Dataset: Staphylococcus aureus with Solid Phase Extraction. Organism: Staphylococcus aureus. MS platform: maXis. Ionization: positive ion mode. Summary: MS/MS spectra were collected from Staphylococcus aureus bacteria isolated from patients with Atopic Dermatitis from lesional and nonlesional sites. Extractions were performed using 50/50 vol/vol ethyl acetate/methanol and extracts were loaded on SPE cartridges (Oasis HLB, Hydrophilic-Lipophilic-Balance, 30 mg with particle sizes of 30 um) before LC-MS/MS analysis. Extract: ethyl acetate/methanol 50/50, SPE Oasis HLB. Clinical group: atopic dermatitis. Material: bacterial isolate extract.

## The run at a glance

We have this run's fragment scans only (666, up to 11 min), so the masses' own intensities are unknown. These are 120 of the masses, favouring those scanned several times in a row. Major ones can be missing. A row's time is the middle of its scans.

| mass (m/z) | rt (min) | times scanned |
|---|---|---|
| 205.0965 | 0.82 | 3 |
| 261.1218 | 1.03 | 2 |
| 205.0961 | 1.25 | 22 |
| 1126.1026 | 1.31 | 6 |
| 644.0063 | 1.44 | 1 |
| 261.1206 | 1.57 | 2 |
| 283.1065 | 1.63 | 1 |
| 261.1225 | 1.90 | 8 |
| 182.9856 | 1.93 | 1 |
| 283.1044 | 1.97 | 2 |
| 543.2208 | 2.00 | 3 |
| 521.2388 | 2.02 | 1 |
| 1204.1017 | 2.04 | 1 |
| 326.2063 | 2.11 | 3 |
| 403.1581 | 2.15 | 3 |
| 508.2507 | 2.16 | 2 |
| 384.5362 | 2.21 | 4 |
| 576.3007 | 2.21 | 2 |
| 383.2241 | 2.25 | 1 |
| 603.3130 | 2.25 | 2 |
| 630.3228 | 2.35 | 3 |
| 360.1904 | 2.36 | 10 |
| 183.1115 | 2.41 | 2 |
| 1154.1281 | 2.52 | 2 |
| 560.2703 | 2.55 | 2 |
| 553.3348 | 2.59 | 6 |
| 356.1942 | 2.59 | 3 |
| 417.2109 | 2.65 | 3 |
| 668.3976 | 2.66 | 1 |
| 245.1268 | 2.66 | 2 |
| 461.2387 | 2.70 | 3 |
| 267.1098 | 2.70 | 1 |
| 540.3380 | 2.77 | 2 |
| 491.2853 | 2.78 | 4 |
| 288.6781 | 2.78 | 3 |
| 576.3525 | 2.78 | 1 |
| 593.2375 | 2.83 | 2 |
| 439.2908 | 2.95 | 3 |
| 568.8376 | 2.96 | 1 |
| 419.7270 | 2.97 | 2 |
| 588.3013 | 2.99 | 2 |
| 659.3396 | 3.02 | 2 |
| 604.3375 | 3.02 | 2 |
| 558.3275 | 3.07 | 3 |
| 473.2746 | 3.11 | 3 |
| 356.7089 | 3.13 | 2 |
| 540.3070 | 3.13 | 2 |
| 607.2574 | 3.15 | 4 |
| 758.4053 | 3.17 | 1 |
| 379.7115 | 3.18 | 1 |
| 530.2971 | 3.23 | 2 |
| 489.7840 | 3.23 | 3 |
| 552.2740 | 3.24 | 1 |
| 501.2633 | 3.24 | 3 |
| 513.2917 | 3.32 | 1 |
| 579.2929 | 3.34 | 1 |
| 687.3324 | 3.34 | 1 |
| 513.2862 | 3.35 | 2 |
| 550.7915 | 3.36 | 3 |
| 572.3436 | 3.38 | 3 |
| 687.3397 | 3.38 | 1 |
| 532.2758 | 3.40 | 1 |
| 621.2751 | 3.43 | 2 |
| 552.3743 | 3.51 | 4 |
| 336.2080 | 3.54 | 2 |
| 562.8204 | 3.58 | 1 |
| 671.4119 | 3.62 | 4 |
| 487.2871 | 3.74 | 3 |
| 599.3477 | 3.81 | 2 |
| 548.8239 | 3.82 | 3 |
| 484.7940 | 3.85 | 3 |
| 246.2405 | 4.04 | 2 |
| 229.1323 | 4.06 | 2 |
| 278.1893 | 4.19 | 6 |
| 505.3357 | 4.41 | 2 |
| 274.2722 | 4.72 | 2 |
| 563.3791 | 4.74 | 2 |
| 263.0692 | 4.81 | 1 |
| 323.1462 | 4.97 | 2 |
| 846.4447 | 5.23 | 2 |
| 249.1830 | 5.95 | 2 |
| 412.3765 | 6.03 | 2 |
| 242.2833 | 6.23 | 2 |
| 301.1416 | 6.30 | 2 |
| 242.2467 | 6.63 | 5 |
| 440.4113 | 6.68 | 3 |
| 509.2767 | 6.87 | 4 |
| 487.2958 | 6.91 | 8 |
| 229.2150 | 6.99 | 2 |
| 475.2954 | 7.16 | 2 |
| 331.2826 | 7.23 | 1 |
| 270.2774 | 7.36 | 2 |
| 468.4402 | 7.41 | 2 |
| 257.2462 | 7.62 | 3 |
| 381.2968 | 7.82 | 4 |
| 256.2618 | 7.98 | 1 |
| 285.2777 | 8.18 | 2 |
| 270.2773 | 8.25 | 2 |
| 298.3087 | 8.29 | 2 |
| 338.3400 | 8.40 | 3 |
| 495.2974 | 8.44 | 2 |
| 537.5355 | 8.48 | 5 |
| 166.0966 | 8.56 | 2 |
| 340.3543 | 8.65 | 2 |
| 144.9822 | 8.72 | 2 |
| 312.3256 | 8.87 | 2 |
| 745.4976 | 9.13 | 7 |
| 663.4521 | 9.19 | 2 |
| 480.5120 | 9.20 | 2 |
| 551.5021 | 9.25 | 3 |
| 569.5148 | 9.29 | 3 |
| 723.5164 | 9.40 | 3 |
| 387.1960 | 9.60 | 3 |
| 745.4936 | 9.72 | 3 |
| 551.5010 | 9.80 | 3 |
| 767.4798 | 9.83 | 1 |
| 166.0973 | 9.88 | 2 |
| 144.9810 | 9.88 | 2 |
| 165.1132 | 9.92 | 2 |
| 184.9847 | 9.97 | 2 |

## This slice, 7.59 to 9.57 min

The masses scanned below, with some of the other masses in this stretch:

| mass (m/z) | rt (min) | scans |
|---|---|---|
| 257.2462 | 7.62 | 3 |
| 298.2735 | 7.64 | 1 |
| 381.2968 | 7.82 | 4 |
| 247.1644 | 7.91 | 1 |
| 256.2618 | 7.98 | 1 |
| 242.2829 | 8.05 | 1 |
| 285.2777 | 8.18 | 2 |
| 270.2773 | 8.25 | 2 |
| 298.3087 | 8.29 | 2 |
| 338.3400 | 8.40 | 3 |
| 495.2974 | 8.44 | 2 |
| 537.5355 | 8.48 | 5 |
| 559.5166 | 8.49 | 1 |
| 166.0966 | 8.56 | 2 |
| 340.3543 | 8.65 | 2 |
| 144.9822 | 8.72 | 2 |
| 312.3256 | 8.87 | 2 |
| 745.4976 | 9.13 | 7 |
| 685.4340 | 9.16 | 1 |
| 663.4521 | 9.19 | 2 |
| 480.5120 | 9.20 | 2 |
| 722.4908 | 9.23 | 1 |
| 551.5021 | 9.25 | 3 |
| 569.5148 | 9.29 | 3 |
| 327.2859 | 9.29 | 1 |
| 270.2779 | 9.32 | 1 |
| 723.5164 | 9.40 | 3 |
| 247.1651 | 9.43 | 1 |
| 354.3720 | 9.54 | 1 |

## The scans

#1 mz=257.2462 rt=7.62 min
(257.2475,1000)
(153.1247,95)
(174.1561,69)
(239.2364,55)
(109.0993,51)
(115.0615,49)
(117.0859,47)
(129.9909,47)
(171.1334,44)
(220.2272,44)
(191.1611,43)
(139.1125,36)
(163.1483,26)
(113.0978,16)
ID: Tentative composition C16H33O2+.

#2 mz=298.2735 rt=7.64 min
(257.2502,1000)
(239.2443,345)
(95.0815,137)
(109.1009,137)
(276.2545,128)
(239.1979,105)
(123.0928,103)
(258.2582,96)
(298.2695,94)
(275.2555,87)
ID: Ion formula C18H36NO2+; adduct and structure open. A better scan would help confirm this. Some main peaks are unassigned, so the spectrum may be mixed.

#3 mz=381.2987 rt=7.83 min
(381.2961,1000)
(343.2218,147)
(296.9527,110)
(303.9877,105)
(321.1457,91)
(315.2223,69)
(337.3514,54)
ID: Ion formula C21H42NaO4+; adduct and structure open. This ion alone may not settle the call.

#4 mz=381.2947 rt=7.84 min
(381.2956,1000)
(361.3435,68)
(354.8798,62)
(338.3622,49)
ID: Tentative composition C21H42NaO4+. This ion alone may not settle the call.

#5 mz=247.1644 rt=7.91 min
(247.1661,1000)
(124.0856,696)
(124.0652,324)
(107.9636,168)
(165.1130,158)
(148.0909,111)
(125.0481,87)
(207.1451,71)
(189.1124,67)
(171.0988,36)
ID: Tentative composition C12H19N6+. A better scan would help confirm this.
Assigned peaks:
  124.0856: C6H10N3+ (loss of C6H9N3)
  165.1130: C8H13N4+ (loss of C4H6N2)
  189.1124: C10H13N4+ (loss of C2H6N2)
  247.1661: precursor

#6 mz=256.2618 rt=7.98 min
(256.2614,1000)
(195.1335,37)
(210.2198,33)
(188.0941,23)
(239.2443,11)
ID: Tentative composition C16H34NO+. A better scan would help confirm this.

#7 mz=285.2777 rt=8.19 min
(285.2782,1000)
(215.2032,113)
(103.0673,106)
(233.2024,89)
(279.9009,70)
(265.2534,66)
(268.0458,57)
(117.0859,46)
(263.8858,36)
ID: Ion formula C18H37O2+; adduct and structure open. A better scan would help confirm this.

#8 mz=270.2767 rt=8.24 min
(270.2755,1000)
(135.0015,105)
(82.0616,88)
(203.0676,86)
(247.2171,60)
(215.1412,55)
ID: Tentative composition C17H36NO+. A better scan would help confirm this.

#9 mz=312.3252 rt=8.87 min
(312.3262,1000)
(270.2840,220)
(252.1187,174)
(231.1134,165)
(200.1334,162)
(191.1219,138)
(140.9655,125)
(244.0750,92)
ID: Tentative composition C20H42NO+. A better scan would help confirm this.

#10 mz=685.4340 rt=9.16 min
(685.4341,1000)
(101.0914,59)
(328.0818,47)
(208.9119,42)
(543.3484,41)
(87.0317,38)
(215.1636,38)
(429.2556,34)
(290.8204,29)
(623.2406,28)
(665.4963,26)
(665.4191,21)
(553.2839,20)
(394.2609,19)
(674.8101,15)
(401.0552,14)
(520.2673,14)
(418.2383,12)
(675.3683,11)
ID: Tentative composition C42H63NaO4P+. This ion alone may not settle the call.

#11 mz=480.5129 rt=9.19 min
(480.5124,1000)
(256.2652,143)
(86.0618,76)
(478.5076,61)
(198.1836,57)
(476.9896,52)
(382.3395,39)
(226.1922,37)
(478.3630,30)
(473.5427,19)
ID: Tentative composition C32H66NO+.

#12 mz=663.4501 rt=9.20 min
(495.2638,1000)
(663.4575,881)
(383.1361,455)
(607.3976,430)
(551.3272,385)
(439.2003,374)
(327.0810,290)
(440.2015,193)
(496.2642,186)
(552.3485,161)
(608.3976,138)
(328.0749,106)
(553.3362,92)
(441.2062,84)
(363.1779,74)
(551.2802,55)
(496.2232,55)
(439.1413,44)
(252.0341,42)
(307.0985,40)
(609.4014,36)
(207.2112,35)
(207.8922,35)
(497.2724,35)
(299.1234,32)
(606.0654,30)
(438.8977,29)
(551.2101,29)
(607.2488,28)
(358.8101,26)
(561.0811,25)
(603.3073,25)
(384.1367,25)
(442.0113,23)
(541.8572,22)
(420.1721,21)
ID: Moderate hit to Tris(2,4-di-tert-butylphenyl)phosphate, CC(C)(C)c1ccc(OP(=O)(Oc2ccc(C(C)(C)C)cc2C(C)(C)C)Oc2ccc(C(C)(C)C)cc2C(C)(C)C)c(C(C)(C)C)c1; C42H63O4P as [M+H]+. The formula is firmer than the structure.
Assigned peaks:
  383.1361: C22H24O4P+
  439.2003: C26H32O4P+
  495.2638: C30H40O4P+ (loss of C12H24)
  551.3272: C34H48O4P+ (loss of C8H16)
  553.3362: C34H50O4P+ (loss of C8H14)
  663.4575: precursor

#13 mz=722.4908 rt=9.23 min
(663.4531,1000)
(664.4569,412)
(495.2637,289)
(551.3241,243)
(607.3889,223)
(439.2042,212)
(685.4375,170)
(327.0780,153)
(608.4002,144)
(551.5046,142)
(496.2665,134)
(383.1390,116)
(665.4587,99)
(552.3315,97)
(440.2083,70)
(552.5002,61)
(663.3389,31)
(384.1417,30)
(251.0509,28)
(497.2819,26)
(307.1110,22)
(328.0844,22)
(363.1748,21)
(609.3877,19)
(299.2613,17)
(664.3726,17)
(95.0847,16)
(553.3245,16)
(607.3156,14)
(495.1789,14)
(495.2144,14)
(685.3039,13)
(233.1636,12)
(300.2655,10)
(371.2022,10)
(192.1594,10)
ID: Tentative composition C44H69NO5P+.
Assigned peaks:
  439.2042: C26H32O4P+
  495.2637: C30H40O4P+
  551.3241: C34H48O4P+ (loss of C10H21NO)
  607.3889: C38H56O4P+ (loss of C6H13NO)
  663.4531: C42H64O4P+ (loss of C2H5NO)

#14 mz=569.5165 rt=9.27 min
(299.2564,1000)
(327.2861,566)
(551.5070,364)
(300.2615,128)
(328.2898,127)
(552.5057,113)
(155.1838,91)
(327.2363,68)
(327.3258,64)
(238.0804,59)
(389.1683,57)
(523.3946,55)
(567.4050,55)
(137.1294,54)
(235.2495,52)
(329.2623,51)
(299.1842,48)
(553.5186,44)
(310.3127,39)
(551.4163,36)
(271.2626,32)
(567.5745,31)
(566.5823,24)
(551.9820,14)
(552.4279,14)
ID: Tentative composition C35H69O5+.
Assigned peaks:
  299.2564: C18H35O3+
  327.2861: C20H39O3+
  327.3258: C21H43O2+
  551.5070: C35H67O4+ (loss of H2O)

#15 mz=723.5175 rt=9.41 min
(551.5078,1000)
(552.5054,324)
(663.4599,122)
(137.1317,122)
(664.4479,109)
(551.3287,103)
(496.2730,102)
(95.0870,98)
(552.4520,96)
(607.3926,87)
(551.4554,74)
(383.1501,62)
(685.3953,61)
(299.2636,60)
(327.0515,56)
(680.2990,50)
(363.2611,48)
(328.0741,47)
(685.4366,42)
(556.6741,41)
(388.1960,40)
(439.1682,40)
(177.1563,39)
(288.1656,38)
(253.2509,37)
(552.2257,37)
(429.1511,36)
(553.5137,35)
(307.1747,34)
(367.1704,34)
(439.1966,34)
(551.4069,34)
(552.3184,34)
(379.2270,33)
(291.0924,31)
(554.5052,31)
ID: Ion formula C38H76O10P+; adduct and structure open.

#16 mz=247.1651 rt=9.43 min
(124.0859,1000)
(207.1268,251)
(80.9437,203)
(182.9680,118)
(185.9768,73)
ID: Tentative composition C12H19N6+. A better scan would help confirm this.
Assigned peaks:
  124.0859: C6H10N3+ (loss of C6H9N3)

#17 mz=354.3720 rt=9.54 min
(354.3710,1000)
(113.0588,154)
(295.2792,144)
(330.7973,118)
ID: Ion formula C23H48NO+; adduct and structure open. A better scan would help confirm this.

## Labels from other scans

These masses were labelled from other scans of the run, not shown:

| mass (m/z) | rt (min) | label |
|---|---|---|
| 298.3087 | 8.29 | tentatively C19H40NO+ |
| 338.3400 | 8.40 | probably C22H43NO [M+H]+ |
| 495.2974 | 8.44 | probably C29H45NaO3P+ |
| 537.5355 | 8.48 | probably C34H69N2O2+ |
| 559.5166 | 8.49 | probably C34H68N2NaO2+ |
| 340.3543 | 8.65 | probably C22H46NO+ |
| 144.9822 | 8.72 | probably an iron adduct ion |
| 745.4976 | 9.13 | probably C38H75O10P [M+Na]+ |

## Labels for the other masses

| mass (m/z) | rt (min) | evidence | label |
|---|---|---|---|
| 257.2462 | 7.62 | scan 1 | tentatively C16H33O2+ |
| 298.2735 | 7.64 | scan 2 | probably C18H36NO2+ (the spectrum may be mixed) |
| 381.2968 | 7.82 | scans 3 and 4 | probably C21H42NaO4+ |
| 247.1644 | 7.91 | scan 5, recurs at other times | tentatively C12H19N6+ (perhaps background, or a peak's tail) |
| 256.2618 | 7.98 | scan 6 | tentatively C16H34NO+ |
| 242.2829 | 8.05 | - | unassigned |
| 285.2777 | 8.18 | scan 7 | probably C18H37O2+ |
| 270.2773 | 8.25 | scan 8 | tentatively C17H36NO+ |
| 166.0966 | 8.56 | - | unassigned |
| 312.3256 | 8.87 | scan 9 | tentatively C20H42NO+ |
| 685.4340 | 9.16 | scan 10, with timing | probably [M+Na]+ of the molecule that gives 663.4521 (tentatively Tris(2,4-di-tert-butylphenyl)phosphate or an isomer), usually a lab contaminant |
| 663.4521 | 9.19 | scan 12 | tentatively Tris(2,4-di-tert-butylphenyl)phosphate or an isomer, C42H63O4P [M+H]+, usually a lab contaminant |
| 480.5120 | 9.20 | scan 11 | tentatively C32H66NO+ |
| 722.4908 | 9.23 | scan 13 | tentatively C44H69NO5P+ |
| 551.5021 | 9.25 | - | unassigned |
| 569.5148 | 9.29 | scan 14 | tentatively C35H69O5+ |
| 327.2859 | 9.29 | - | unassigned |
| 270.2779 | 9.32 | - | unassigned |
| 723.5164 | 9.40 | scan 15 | probably C38H76O10P+ |
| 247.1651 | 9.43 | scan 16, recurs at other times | tentatively C12H19N6+ (perhaps background, or a peak's tail) |
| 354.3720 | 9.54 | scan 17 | probably C23H48NO+ |

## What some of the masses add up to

- At 9.19 min, 2 masses probably come from one molecule, tentatively Tris(2,4-di-tert-butylphenyl)phosphate or an isomer (C42H63O4P), usually a lab contaminant: 663.4521 [M+H]+ and 685.4340 [M+Na]+.